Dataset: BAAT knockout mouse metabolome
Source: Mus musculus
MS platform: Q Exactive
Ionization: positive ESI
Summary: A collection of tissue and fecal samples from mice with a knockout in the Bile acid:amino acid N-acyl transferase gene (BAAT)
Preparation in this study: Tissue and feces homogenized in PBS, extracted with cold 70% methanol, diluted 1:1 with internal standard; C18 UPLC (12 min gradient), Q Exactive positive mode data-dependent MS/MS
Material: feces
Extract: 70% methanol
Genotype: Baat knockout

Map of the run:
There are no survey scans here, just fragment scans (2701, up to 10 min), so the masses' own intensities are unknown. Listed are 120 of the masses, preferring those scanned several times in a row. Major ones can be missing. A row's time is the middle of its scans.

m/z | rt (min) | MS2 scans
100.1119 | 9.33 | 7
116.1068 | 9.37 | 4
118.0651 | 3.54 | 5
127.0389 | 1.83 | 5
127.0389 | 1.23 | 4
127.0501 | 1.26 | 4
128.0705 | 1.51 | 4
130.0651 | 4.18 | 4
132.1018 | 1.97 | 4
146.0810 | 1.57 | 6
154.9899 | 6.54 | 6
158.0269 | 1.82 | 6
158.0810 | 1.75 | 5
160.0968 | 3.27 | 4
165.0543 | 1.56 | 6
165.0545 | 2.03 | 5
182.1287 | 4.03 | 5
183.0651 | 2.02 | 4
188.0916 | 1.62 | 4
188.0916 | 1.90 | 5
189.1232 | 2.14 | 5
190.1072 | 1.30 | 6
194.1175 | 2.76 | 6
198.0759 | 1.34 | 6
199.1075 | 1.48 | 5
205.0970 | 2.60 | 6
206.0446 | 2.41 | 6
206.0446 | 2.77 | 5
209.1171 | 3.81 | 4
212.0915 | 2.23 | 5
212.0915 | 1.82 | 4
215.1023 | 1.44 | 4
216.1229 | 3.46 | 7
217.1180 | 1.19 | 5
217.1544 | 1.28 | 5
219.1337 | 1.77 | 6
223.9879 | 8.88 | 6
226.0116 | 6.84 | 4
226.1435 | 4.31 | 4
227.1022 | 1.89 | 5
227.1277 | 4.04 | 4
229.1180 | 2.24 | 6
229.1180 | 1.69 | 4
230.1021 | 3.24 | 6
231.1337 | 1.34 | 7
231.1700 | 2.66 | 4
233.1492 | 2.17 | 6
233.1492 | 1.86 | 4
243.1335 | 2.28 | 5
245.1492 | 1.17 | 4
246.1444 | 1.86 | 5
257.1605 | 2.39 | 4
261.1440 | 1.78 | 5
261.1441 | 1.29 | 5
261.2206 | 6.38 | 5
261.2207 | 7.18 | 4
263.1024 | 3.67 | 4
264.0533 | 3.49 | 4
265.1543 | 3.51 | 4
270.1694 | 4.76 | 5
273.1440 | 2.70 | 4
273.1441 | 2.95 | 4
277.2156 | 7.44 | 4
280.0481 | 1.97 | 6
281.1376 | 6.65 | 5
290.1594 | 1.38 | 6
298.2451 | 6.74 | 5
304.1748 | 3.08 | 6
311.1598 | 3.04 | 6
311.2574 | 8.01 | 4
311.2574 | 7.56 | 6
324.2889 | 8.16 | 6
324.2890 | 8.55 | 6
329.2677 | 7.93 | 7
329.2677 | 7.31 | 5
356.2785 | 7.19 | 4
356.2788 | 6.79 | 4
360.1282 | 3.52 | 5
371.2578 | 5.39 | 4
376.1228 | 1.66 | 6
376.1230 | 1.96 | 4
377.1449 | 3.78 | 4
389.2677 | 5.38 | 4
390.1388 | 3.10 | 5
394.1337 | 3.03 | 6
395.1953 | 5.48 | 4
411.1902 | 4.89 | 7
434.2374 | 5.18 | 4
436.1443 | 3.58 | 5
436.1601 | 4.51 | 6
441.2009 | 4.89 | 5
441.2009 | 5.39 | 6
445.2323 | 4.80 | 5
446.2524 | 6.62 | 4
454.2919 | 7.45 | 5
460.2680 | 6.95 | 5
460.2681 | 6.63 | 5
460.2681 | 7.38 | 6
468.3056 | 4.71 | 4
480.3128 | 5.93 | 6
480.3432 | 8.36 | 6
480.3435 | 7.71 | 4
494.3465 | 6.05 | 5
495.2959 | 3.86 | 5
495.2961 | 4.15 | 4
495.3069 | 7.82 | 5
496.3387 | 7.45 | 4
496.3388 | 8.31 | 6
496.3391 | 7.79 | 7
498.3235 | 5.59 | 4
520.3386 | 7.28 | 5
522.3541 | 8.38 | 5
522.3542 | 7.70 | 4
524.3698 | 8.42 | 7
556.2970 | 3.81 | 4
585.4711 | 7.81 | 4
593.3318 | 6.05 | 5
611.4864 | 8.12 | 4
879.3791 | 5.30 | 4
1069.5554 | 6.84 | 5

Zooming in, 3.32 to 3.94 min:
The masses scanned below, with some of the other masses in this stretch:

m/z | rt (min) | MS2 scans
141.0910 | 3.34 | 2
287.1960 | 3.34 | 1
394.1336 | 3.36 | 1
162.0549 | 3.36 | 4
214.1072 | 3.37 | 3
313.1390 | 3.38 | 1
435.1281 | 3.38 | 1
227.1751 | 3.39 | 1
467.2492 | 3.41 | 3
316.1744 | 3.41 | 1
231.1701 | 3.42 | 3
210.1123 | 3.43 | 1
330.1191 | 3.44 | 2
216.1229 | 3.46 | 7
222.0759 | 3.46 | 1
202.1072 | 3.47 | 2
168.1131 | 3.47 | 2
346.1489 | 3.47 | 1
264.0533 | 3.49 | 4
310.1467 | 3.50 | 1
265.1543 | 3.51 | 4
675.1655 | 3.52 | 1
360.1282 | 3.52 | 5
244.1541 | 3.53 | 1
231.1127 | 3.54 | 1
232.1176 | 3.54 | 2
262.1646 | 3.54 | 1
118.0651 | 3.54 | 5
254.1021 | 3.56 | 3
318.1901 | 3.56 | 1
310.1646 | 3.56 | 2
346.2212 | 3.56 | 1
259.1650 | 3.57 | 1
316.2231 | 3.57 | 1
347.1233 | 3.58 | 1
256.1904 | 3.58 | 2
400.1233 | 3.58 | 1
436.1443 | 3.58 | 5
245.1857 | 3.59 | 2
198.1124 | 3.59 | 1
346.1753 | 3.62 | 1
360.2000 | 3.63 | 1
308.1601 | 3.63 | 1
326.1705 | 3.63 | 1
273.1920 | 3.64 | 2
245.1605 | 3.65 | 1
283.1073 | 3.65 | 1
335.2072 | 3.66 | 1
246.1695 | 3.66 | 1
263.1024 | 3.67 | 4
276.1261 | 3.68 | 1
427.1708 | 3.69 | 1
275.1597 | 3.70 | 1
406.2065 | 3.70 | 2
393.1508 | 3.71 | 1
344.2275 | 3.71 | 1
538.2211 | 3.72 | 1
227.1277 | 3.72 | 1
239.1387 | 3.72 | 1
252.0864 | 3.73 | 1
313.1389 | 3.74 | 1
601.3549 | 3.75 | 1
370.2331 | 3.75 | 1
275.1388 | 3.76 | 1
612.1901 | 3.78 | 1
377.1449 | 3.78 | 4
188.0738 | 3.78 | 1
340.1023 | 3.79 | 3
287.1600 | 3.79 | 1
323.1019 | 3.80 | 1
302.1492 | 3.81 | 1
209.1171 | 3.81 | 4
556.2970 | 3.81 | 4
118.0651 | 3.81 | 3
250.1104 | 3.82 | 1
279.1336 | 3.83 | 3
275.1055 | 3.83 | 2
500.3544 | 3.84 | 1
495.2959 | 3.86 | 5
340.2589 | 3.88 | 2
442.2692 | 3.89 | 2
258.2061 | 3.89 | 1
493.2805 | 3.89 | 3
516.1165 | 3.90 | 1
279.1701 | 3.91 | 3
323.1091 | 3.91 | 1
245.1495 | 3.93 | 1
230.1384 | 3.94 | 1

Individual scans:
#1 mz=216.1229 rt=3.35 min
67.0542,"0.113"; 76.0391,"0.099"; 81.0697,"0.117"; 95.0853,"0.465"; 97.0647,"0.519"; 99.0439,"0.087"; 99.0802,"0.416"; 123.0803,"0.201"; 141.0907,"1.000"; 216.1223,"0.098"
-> Level 3: related to *N=CC(=O)O with * = one 8:1 acyl chain, with +H2O (+18.0106 Da). That gives C10H18NO4+. The formula is firmer than the structure.
Peak assignments:
67.0542 C5H7+
76.0391 C2H6NO2+
81.0697 C6H9+
95.0853 C7H11+
97.0647 C6H9O+
99.0439 C5H7O2+
99.0802 C6H11O+
123.0803 C8H11O+
141.0907 C8H13O2+
216.1223 precursor

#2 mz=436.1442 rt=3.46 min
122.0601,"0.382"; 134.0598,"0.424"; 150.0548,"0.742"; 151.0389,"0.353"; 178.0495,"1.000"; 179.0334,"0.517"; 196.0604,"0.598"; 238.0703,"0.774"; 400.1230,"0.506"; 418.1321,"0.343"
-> Ion formula C17H26NO12+; adduct and structure open.
Peak assignments:
122.0601 C7H8NO+
134.0598 C8H8NO+
150.0548 C8H8NO2+
151.0389 C8H7O3+
178.0495 C9H8NO3+
179.0334 C9H7O4+
196.0604 C9H10NO4+
238.0703 C11H12NO5+
400.1230 C17H22NO10+
418.1321 C17H24NO11+

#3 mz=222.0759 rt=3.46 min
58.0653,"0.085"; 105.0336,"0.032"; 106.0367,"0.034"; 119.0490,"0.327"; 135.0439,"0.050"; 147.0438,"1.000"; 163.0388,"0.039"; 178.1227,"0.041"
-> Ion formula C11H12NO4+; adduct and structure open.
Peak assignments:
58.0653 C3H8N+
119.0490 C8H7O+
135.0439 C8H7O2+
147.0438 C9H7O2+

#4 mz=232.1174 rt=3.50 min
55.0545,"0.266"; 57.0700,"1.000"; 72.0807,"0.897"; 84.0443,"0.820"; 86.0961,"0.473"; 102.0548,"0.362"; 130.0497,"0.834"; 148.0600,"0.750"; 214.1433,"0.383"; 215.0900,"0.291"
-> Likely formula C10H17NO5 ([M+H]+, ion C10H18NO5+). Likely class: Carboxylic acids and derivatives.
Peak assignments:
55.0545 C4H7+
57.0700 C4H9+
72.0807 C4H10N+
84.0443 C4H6NO+
86.0961 C5H12N+
102.0548 C4H8NO2+
130.0497 C5H8NO3+
148.0600 C5H10NO4+
215.0900 C10H15O5+
Possible structures for C10H17NO5 [M+H]+ (probability):
CC(C)CC(=O)NC(CCC(=O)O)C(=O)O, p=11%
2-(2-methylbutanoylamino)pentanedioic acid, CCC(C)C(=O)NC(CCC(=O)O)C(=O)O, p=5%
not listed, p=84%

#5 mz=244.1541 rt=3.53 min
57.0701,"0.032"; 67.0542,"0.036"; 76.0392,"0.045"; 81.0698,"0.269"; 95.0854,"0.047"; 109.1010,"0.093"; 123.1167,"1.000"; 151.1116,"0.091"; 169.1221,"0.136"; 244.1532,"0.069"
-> Ion formula C12H22NO4+; adduct and structure open. Likely class: Carboxylic acids and derivatives.
Peak assignments:
76.0392 C2H6NO2+
81.0698 C6H9+
95.0854 C7H11+
109.1010 C8H13+
123.1167 C9H15+
151.1116 C10H15O+
169.1221 C10H17O2+
244.1532 precursor

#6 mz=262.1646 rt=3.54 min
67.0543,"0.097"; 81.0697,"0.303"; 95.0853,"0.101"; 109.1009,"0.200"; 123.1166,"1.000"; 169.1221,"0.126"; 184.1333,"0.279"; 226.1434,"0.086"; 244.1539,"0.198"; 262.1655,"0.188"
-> Ion formula C12H24NO5+; adduct and structure open.
Peak assignments:
67.0543 C5H7+
81.0697 C6H9+
95.0853 C7H11+
109.1009 C8H13+
123.1166 C9H15+
169.1221 C10H17O2+
184.1333 C10H18NO2+
226.1434 C12H20NO3+
244.1539 C12H22NO4+
262.1655 precursor

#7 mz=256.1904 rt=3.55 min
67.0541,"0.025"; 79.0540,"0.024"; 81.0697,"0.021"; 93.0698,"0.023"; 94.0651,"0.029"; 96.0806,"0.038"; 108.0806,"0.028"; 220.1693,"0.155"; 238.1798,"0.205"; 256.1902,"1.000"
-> Ion formula C14H26NO3+; adduct and structure open.
Peak assignments:
67.0541 C5H7+
79.0540 C6H7+
81.0697 C6H9+
93.0698 C7H9+
94.0651 C6H8N+
96.0806 C6H10N+
108.0806 C7H10N+
220.1693 C14H22NO+
238.1798 C14H24NO2+
256.1902 precursor

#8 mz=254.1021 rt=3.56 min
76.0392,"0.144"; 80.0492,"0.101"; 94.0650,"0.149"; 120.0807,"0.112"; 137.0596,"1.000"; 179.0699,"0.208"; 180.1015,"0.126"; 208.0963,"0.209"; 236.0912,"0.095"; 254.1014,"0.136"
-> Likely formula C12H15NO5 ([M+H]+, ion C12H16NO5+).
Peak assignments:
76.0392 C2H6NO2+
80.0492 C5H6N+
94.0650 C6H8N+
120.0807 C8H10N+
137.0596 C8H9O2+
179.0699 C10H11O3+
180.1015 C10H14NO2+
208.0963 C11H14NO3+
236.0912 C12H14NO4+
254.1014 precursor
Possible structures for C12H15NO5 [M+H]+ (probability):
2-[3-(4-hydroxy-3-methoxyphenyl)propanoylamino]acetic acid, COc1cc(CCC(=O)NCC(=O)O)ccc1O (in silico), p=17%
Dihydroferuloylglycine, COc1cc(CCC(=O)OC(=O)CN)ccc1O, p=5%
not listed, p=78%

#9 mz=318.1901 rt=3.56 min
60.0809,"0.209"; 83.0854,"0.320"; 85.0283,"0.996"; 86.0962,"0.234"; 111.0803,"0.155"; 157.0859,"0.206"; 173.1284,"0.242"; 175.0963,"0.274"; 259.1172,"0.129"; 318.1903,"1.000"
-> acylcarnitine; CAR 8:1;O2; C15H27NO6; [M+H]+.
Peak assignments:
60.0809 C3H10N+
83.0854 C6H11+
85.0283 C4H5O2+
86.0962 C5H12N+
111.0803 C7H11O+
157.0859 C8H13O3+
175.0963 C8H15O4+
259.1172 C12H19O6+
318.1903 precursor

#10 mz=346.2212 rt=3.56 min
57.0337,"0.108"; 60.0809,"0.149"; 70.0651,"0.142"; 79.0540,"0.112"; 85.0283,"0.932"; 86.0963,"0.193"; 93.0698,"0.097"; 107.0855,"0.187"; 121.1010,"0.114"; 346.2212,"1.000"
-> [M+H]+ of CAR 10:1;O2, C17H31NO6 (rule-based lipid annotation).
Peak assignments:
57.0337 C3H5O+
60.0809 C3H10N+
70.0651 C4H8N+
79.0540 C6H7+
85.0283 C4H5O2+
86.0963 C5H12N+
93.0698 C7H9+
107.0855 C8H11+
121.1010 C9H13+
346.2212 precursor

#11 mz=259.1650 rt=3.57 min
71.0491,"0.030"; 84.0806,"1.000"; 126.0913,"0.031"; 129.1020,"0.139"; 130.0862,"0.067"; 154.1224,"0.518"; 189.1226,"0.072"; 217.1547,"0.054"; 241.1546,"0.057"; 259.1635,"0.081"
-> Likely formula C12H22N2O4 ([M+H]+, ion C12H23N2O4+). Likely class: Carboxylic acids and derivatives.
Peak assignments:
84.0806 C5H10N+
129.1020 C6H13N2O+
130.0862 C6H12NO2+
154.1224 C9H16NO+
189.1226 C8H17N2O3+
217.1547 C10H21N2O3+
241.1546 C12H21N2O3+
259.1635 precursor
Possible structures for C12H22N2O4 [M+H]+ (probability):
CCCC(=O)NCCCCC(NC(C)=O)C(=O)O (in silico), p=20%
CCCC(=O)NC(CCCCNC(C)=O)C(=O)O (in silico), p=4%
not listed, p=76%

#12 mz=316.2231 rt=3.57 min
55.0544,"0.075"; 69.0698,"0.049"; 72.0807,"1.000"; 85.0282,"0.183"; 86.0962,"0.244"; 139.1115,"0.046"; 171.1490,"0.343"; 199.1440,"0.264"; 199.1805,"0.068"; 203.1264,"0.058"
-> Likely formula C15H29N3O4 ([M+H]+, ion C15H30N3O4+).
Peak assignments:
55.0544 C4H7+
69.0698 C5H9+
72.0807 C4H10N+
85.0282 C4H5O2+
86.0962 C5H12N+
139.1115 C9H15O+
171.1490 C9H19N2O+
199.1440 C10H19N2O2+
199.1805 C11H23N2O+

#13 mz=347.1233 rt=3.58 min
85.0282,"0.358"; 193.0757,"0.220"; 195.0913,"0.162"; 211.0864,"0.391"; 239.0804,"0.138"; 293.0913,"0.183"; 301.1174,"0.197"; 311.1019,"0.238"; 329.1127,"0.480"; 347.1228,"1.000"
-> Likely formula C17H18N2O6 ([M+H]+, ion C17H19N2O6+).
Peak assignments:
85.0282 C4H5O2+
193.0757 C13H9N2+
195.0913 C13H11N2+
211.0864 C13H11N2O+
239.0804 C14H11N2O2+
293.0913 C17H13N2O3+
301.1174 C16H17N2O4+
311.1019 C17H15N2O4+
329.1127 C17H17N2O5+
347.1228 precursor
Possible structures for C17H18N2O6 [M+H]+ (probability):
O=C(O)c1cc2c([nH]c3ccccc32)c(C(O)CC(O)C(O)CO)n1 (in silico), p=18%
not listed, p=82%

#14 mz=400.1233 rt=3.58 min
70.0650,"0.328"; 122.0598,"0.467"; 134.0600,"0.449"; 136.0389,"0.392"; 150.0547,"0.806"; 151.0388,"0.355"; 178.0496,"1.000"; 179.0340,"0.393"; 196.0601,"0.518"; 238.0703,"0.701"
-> Ion formula C17H22NO10+; adduct and structure open.
Peak assignments:
70.0650 C4H8N+
122.0598 C7H8NO+
134.0600 C8H8NO+
136.0389 C7H6NO2+
150.0547 C8H8NO2+
151.0388 C8H7O3+
178.0496 C9H8NO3+
179.0340 C9H7O4+
196.0601 C9H10NO4+
238.0703 C11H12NO5+

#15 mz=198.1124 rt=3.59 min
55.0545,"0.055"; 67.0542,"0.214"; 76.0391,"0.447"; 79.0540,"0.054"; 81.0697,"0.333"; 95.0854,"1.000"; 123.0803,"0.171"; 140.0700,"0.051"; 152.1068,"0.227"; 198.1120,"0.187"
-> Ion formula C10H16NO3+; adduct and structure open.
Peak assignments:
55.0545 C4H7+
67.0542 C5H7+
76.0391 C2H6NO2+
79.0540 C6H7+
81.0697 C6H9+
95.0854 C7H11+
123.0803 C8H11O+
140.0700 C7H10NO2+
152.1068 C9H14NO+
198.1120 precursor

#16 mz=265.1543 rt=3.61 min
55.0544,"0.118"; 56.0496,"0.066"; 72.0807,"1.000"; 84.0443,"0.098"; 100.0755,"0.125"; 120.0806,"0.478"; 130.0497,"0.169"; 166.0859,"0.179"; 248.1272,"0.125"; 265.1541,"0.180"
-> [M+H]+ of C14H20N2O3. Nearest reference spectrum Valylphenylalanine, CC(C)C(N)C(=O)NC(Cc1ccccc1)C(=O)O; the fit is partial, so an isomer is as likely.
Peak assignments:
55.0544 C4H7+
72.0807 C4H10N+
120.0806 C8H10N+
166.0859 C9H12NO2+
265.1541 precursor

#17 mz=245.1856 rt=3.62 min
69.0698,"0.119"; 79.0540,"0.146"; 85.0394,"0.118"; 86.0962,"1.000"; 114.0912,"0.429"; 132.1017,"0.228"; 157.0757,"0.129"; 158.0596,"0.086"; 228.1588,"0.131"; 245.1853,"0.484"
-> Likely formula C12H24N2O3 ([M+H]+, ion C12H25N2O3+).
Peak assignments:
69.0698 C5H9+
79.0540 C6H7+
85.0394 C3H5N2O+
86.0962 C5H12N+
114.0912 C6H12NO+
132.1017 C6H14NO2+
228.1588 C12H22NO3+
245.1853 precursor
Possible structures for C12H24N2O3 [M+H]+ (probability):
2-(6-aminohexanoylamino)-3-methylpentanoic acid, CCC(C)C(NC(=O)CCCCCN)C(=O)O, p=15%
2-(6-aminohexanoylamino)-4-methylpentanoic acid, CC(C)CC(NC(=O)CCCCCN)C(=O)O, p=11%
Leucylleucine, CC(C)CC(N)C(=O)NC(CC(C)C)C(=O)O, p=3%
not listed, p=71%

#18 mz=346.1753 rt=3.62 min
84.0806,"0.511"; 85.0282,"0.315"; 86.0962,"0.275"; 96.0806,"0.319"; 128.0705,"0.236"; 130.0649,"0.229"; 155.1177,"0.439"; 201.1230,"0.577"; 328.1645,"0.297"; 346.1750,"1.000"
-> Ion formula probably C18H24N3O4+.
Peak assignments:
84.0806 C5H10N+
85.0282 C4H5O2+
86.0962 C5H12N+
96.0806 C6H10N+
128.0705 C6H10NO2+
130.0649 C9H8N+
155.1177 C8H15N2O+
201.1230 C9H17N2O3+
328.1645 C18H22N3O3+
346.1750 precursor
Possible structures for C18H23N3O4 [M+H]+ (probability):
CC(=O)NC(CCCCNCC(=O)c1c[nH]c2ccccc12)C(=O)O (in silico), p=16%
not listed, p=84%

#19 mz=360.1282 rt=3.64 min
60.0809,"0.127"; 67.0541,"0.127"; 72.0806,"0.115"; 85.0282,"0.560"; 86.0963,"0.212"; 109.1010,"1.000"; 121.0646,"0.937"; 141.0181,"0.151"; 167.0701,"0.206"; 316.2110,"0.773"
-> Ion formula C15H22NO9+; adduct and structure open.
Peak assignments:
67.0541 C5H7+
85.0282 C4H5O2+
109.1010 C8H13+
121.0646 C8H9O+
141.0181 C6H5O4+
167.0701 C9H11O3+

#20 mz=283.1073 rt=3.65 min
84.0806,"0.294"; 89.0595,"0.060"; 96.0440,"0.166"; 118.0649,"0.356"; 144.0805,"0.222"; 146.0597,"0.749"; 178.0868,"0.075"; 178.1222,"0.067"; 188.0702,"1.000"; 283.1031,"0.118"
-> Ion formula C16H15N2O3+; adduct and structure open.
Peak assignments:
96.0440 C5H6NO+
118.0649 C8H8N+
144.0805 C10H10N+
146.0597 C9H8NO+
178.0868 C10H12NO2+
188.0702 C11H10NO2+
Possible structures for C16H15N2O3 [M]+ (probability):
O=C(O)C(Cc1c[nH]c2ccccc12)[n+]1cccc(O)c1 (in silico), p=23%
not listed, p=77%

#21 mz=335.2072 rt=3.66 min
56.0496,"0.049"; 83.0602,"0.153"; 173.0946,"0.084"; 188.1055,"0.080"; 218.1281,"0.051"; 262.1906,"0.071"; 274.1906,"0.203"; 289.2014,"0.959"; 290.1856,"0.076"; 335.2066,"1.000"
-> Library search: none. Ranked ion formulas (unconfirmed): C17H27N4O3+ 0.83. The first would be C17H26N4O3 as [M+H]+. Assuming C17H27N4O3+: assigned ions: 290.1856 C16H24N3O2+, 289.2014 C16H25N4O+, 274.1906 C16H24N3O+, 262.1906 C15H24N3O+, 218.1281 C12H16N3O+, 83.0602 C4H7N2+, 56.0496 C3H6N+. Mass differences fit CH2O2 to 289.2014.

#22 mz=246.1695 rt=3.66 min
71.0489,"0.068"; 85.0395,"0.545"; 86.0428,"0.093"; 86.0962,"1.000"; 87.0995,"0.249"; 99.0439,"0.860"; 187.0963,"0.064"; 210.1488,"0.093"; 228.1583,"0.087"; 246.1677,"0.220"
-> Ion formula C12H24NO4+; adduct and structure open.
Peak assignments:
71.0489 C4H7O+
86.0962 C5H12N+
99.0439 C5H7O2+
187.0963 C9H15O4+
210.1488 C12H20NO2+
228.1583 C12H22NO3+
246.1677 precursor

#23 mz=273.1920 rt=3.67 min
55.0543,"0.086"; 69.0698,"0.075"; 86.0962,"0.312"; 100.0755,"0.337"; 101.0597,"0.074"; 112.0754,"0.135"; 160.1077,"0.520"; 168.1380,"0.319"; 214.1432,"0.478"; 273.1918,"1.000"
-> Likely formula C12H24N4O3 ([M+H]+, ion C12H25N4O3+).
Peak assignments:
55.0543 C4H7+
69.0698 C5H9+
86.0962 C5H12N+
100.0755 C5H10NO+
101.0597 C5H9O2+
112.0754 C6H10NO+
160.1077 C6H14N3O2+
168.1380 C10H18NO+
214.1432 C11H20NO3+
273.1918 precursor
Possible structures for C12H24N4O3 [M+H]+ (probability):
CCC(C)C(NC(=O)CCCCNC(=N)N)C(=O)O (in silico), p=18%
CC(C)CC(NC(=O)CCCCNC(=N)N)C(=O)O (in silico), p=4%
not listed, p=78%

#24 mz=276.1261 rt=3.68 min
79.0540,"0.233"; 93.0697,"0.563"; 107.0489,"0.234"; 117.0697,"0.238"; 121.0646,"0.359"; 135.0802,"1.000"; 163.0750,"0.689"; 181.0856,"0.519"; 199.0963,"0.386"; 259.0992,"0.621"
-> Likely formula C12H18O4S ([M+NH4]+, ion C12H22NO4S+).
Peak assignments:
79.0540 C6H7+
93.0697 C7H9+
107.0489 C7H7O+
117.0697 C9H9+
121.0646 C8H9O+
135.0802 C9H11O+
163.0750 C10H11O2+
181.0856 C10H13O3+
199.0963 C10H15O4+
259.0992 C12H19O4S+

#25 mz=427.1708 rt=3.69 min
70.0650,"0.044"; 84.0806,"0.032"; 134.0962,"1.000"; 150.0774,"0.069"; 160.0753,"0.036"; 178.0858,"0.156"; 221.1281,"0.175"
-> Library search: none. Formula: undetermined. By mass alone: 150.0774 C6H8N5+, 134.0962 C9H12N+.

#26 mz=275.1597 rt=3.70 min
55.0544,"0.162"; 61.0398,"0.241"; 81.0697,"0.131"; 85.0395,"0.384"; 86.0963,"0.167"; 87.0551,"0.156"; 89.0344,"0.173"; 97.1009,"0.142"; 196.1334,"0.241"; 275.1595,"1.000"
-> Likely formula C12H22N2O5 ([M+H]+, ion C12H23N2O5+). This scan alone may not settle the call.
Peak assignments:
55.0544 C4H7+
81.0697 C6H9+
85.0395 C3H5N2O+
86.0963 C5H12N+
87.0551 C3H7N2O+
89.0344 C2H5N2O2+
97.1009 C7H13+
196.1334 C11H18NO2+
275.1595 precursor

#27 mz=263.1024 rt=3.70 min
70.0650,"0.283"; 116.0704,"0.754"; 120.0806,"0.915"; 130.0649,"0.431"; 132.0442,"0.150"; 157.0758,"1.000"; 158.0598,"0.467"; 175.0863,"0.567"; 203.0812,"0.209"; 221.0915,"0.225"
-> Likely formula C13H14N2O4 ([M+H]+, ion C13H15N2O4+).
Peak assignments:
70.0650 C4H8N+
116.0704 C5H10NO2+
120.0806 C8H10N+
130.0649 C9H8N+
132.0442 C8H6NO+
157.0758 C10H9N2+
158.0598 C10H8NO+
175.0863 C10H11N2O+
203.0812 C11H11N2O2+
221.0915 C11H13N2O3+
Possible structures for C13H14N2O4 [M+H]+ (probability):
CC(=O)N1C(C(=O)O)CC2(O)c3ccccc3NC12, p=16%
not listed, p=84%

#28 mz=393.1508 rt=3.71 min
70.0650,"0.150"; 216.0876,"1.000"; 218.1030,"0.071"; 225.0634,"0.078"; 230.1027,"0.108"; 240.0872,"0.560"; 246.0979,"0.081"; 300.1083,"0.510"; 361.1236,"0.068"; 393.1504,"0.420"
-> Tentatively COC(=O)NC(C(=O)OC)C(O)Cc1c(C)nc2n(C)c3nc[nH]c3c(=O)n12 (C16H20N6O6, [M+H]+).
Peak assignments:
70.0650 C4H8N+
216.0876 C10H10N5O+
218.1030 C10H12N5O+
240.0872 C12H10N5O+
246.0979 C11H12N5O2+
300.1083 C14H14N5O3+
361.1236 C15H17N6O5+
393.1504 precursor
Possible structures for C16H20N6O6 [M+H]+ (probability):
COC(=O)NC(C(=O)OC)C(O)Cc1c(C)nc2n(C)c3nc[nH]c3c(=O)n12, p=67%
not listed, p=33%

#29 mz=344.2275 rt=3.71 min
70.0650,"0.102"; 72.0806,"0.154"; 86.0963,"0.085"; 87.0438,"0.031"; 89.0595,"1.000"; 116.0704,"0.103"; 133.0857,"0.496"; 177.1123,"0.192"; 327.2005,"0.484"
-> C14H30O8, seen as [M+NH4]+; assigned to heptaethylene glycol, OCCOCCOCCOCCOCCOCCOCCO. Likely class: Organooxygen compounds.
Peak assignments:
89.0595 C4H9O2+
133.0857 C6H13O3+
177.1123 C8H17O4+
327.2005 C14H31O8+
Possible structures for C14H30O8 [M+NH4]+ (probability):
heptaethylene glycol, OCCOCCOCCOCCOCCOCCOCCO, p=93%
not listed, p=7%

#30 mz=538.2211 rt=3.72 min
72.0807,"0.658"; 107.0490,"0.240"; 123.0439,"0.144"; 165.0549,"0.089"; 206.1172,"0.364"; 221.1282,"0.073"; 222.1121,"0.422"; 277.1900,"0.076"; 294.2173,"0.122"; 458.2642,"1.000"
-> Likely formula C25H35N3O8S ([M+H]+, ion C25H36N3O8S+).
Peak assignments:
72.0807 C4H10N+
107.0490 C7H7O+
123.0439 C7H7O2+
165.0549 C9H9O3+
206.1172 C12H16NO2+
221.1282 C12H17N2O2+
222.1121 C12H16NO3+
277.1900 C16H25N2O2+
294.2173 C16H28N3O2+
458.2642 C25H36N3O5+

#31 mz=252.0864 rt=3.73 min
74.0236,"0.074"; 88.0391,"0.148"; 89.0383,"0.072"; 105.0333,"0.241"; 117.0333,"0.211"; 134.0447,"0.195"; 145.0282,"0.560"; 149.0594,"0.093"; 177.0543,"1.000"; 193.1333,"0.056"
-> Likely formula C12H13NO5 ([M+H]+, ion C12H14NO5+).
Peak assignments:
74.0236 C2H4NO2+
88.0391 C3H6NO2+
89.0383 C7H5+
105.0333 C7H5O+
117.0333 C8H5O+
134.0447 C4H8NO4+
145.0282 C9H5O2+
149.0594 C9H9O2+
177.0543 C10H9O3+
Possible structures for C12H13NO5 [M+H]+ (probability):
N-feruloylglycine, COc1cc(C=CC(=O)NCC(=O)O)ccc1O, p=21%
Phenylacetylaspartic acid, O=C(O)CC(NC(=O)Cc1ccccc1)C(=O)O, p=14%
COc1cc(C=CC(=O)O)ccc1OC(=O)CN (in silico), p=4%
not listed, p=61%

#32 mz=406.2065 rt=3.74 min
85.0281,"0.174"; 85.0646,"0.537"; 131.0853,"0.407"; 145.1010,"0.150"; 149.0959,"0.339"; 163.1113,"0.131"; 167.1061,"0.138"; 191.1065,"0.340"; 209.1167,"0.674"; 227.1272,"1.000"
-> C18H28O9, seen as [M+NH4]+. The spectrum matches 12:4+3O fatty acyl hexoside, O=C(O)CC1CCC(=O)C1CC=CCCOC1OC(CO)C(O)C(O)C1O (MSI level 2). Stereochemistry is not determined.
Peak assignments:
85.0281 C4H5O2+
85.0646 C5H9O+
131.0853 C10H11+
145.1010 C11H13+
149.0959 C10H13O+
163.1113 C11H15O+
167.1061 C10H15O2+
191.1065 C12H15O2+
209.1167 C12H17O3+
227.1272 C12H19O4+

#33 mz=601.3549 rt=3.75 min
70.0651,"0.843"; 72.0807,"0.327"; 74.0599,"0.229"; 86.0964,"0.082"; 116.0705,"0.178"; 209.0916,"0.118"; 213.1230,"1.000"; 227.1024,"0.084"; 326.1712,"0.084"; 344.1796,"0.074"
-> Ion formula probably C27H49N6O9+.
Peak assignments:
70.0651 C4H8N+
72.0807 C4H10N+
74.0599 C3H8NO+
86.0964 C5H12N+
116.0705 C5H10NO2+
209.0916 C10H13N2O3+
213.1230 C10H17N2O3+
227.1024 C10H15N2O4+
326.1712 C15H24N3O5+

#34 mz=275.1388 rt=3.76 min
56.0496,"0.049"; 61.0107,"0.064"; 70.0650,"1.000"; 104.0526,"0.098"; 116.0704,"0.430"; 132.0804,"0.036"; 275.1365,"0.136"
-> Ion formula probably C15H19N2O3+.
Peak assignments:
56.0496 C3H6N+
70.0650 C4H8N+
116.0704 C5H10NO2+
275.1365 precursor
Possible structures for C15H18N2O3 [M+H]+ (probability):
O=C(O)C1Cc2ccccc2CN1C(=O)C1CCCN1, p=9%
O=C(NC1(C(=O)O)Cc2ccccc2C1)C1CCCN1 (in silico), p=4%
not listed, p=87%

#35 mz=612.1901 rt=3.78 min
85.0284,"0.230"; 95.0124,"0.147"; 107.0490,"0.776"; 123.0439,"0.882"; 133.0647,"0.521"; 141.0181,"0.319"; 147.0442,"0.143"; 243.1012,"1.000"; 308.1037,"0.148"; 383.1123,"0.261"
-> Likely formula C27H30O15 ([M+NH4]+, ion C27H34NO15+).
Peak assignments:
85.0284 C4H5O2+
95.0124 C5H3O2+
107.0490 C7H7O+
123.0439 C7H7O2+
133.0647 C9H9O+
141.0181 C6H5O4+
147.0442 C9H7O2+
243.1012 C15H15O3+
308.1037 C19H16O4+•
383.1123 C21H19O7+

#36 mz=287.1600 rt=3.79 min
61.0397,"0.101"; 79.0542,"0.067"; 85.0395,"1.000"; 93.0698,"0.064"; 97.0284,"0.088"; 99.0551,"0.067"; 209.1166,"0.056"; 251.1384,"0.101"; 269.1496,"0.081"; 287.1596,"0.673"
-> Ion formula probably C13H23N2O5+.
Peak assignments:
79.0542 C6H7+
85.0395 C3H5N2O+
93.0698 C7H9+
97.0284 C5H5O2+
99.0551 C4H7N2O+
209.1166 C12H17O3+
251.1384 C13H19N2O3+
269.1496 C13H21N2O4+
287.1596 precursor

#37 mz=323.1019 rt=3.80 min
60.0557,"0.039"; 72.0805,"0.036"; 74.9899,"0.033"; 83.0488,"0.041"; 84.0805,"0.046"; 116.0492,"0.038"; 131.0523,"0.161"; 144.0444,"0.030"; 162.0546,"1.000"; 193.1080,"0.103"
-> Ion formula C18H15N2O4+; adduct and structure open.
Peak assignments:
83.0488 C5H7O+
162.0546 C9H8NO2+

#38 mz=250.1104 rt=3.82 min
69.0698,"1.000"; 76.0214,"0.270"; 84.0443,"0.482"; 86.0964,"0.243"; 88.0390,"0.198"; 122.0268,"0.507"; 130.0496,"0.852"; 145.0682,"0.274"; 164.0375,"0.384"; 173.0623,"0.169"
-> Likely formula C10H19NO4S ([M+H]+, ion C10H20NO4S+).
Peak assignments:
69.0698 C5H9+
76.0214 C2H6NS+
84.0443 C4H6NO+
86.0964 C5H12N+
88.0390 C3H6NO2+
122.0268 C3H8NO2S+
130.0496 C5H8NO3+
145.0682 C7H13OS+
164.0375 C5H10NO3S+
173.0623 C8H13O2S+
Possible structures for C10H19NO4S [M+H]+ (probability):
CCCC(O)CSCC(NC(C)=O)C(=O)O (in silico), p=15%
CC(=O)NC(CSCCC(C)(C)O)C(=O)O, p=4%
not listed, p=81%

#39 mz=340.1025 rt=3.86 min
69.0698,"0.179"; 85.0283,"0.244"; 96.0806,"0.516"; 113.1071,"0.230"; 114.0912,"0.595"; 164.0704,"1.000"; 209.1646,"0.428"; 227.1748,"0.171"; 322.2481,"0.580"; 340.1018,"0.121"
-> Likely formula C15H17NO8 ([M+H]+, ion C15H18NO8+).
Peak assignments:
69.0698 C5H9+
85.0283 C4H5O2+
96.0806 C6H10N+
114.0912 C6H12NO+
164.0704 C9H10NO2+
340.1018 precursor
Possible structures for C15H17NO8 [M+H]+ (probability):
O=C1CCc2cc(OC3OC(C(=O)O)C(O)C(O)C3O)ccc2N1, p=11%
not listed, p=89%

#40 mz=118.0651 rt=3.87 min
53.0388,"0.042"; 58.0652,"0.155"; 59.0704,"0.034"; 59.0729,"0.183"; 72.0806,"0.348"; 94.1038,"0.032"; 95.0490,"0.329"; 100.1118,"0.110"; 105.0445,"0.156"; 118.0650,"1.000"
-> Ion formula C8H8N+; adduct and structure open.

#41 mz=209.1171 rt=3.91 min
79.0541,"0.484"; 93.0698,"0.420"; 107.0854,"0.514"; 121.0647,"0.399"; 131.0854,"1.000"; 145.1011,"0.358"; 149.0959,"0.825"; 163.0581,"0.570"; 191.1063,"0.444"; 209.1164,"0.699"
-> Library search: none. Formula: undetermined. Mass differences fit H2O to 191.1063, C2H4O2 to 149.0959, CH2O2 + H2O to 145.1011. By mass alone: 149.0959 C10H13O+, 145.1011 C11H13+, 131.0854 C10H11+, 121.0647 C8H9O+, 107.0854 C8H11+, 93.0698 C7H9+, 79.0541 C6H7+.

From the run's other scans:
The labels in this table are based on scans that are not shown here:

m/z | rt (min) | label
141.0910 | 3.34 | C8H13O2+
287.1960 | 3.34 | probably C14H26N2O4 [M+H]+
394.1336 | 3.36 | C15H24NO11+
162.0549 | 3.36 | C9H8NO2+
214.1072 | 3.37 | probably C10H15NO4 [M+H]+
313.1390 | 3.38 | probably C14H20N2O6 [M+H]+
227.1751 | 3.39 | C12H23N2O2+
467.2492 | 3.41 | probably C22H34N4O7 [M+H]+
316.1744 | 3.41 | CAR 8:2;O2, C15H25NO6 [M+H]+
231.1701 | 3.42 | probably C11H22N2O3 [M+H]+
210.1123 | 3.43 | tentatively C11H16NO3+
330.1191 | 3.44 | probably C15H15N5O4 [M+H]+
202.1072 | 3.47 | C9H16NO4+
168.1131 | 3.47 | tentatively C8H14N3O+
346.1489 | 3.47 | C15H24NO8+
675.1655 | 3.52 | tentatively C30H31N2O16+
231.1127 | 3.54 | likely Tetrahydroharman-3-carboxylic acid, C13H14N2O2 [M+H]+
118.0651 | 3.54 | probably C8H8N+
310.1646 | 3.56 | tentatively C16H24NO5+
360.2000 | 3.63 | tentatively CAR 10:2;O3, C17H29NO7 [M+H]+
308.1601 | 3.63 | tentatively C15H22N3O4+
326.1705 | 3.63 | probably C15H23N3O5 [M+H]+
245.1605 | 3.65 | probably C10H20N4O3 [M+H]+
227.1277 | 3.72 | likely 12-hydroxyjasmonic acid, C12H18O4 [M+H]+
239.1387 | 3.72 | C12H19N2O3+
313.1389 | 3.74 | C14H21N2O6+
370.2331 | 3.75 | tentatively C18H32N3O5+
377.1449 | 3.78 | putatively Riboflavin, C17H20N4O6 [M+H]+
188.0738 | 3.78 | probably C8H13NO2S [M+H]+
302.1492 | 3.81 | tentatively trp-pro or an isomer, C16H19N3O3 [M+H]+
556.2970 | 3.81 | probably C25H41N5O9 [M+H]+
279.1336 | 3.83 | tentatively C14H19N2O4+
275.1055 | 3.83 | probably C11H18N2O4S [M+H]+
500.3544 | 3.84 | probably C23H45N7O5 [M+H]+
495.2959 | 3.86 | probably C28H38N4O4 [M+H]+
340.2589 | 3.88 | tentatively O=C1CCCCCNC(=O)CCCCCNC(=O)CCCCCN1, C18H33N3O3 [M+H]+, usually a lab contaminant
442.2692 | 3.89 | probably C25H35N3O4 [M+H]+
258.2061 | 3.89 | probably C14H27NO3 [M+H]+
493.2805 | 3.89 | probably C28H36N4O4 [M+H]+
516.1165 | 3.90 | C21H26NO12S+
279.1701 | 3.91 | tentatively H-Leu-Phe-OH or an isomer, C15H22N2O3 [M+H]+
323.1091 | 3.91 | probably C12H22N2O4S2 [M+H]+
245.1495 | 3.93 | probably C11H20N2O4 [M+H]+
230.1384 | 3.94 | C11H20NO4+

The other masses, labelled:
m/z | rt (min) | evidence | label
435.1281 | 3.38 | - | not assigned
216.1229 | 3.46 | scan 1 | C10H18NO4+
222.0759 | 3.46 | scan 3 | C11H12NO4+
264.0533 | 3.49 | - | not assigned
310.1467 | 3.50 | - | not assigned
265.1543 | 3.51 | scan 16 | tentatively Valylphenylalanine or an isomer, C14H20N2O3 [M+H]+
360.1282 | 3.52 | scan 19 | C15H22NO9+
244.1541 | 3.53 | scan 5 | C12H22NO4+
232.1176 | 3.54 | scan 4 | probably C10H17NO5 [M+H]+
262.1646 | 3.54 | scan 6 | C12H24NO5+
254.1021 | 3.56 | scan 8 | probably C12H15NO5 [M+H]+
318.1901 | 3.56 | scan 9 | CAR 8:1;O2, C15H27NO6 [M+H]+
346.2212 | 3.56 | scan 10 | CAR 10:1;O2, C17H31NO6 [M+H]+
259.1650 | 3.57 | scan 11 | probably C12H22N2O4 [M+H]+
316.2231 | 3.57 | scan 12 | probably C15H29N3O4 [M+H]+
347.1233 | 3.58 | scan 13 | probably C17H18N2O6 [M+H]+
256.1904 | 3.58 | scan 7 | C14H26NO3+
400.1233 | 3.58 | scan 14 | C17H22NO10+
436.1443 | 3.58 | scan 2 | C17H26NO12+
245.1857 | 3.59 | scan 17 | probably C12H24N2O3 [M+H]+
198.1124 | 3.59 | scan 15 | C10H16NO3+
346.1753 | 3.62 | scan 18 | tentatively C18H24N3O4+
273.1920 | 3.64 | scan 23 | probably C12H24N4O3 [M+H]+
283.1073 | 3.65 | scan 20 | C16H15N2O3+
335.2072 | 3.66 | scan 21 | not assigned
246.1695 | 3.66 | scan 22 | C12H24NO4+
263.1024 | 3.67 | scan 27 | probably C13H14N2O4 [M+H]+
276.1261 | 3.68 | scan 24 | probably C12H18O4S [M+NH4]+
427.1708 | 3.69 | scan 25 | not assigned
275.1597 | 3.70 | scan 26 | probably C12H22N2O5 [M+H]+
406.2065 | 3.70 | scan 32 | putatively 12:4+3O fatty acyl hexoside or an isomer, C18H28O9 [M+NH4]+
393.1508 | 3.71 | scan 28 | tentatively COC(=O)NC(C(=O)OC)C(O)Cc1c(C)nc2n(C)c3nc[nH]c3c(=O)n12, C16H20N6O6 [M+H]+
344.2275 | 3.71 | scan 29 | heptaethylene glycol, C14H30O8 [M+NH4]+, usually a lab contaminant
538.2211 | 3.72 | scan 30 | probably C25H35N3O8S [M+H]+
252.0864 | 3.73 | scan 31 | probably C12H13NO5 [M+H]+
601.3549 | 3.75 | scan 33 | tentatively C27H49N6O9+
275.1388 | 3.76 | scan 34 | tentatively C15H19N2O3+
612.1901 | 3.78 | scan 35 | probably C27H30O15 [M+NH4]+
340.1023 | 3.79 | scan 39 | probably C15H17NO8 [M+H]+
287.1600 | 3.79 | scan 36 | tentatively C13H23N2O5+
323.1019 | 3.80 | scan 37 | C18H15N2O4+
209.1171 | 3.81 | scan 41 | not assigned
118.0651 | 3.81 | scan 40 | probably C8H8N+
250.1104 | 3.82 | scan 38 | probably C10H19NO4S [M+H]+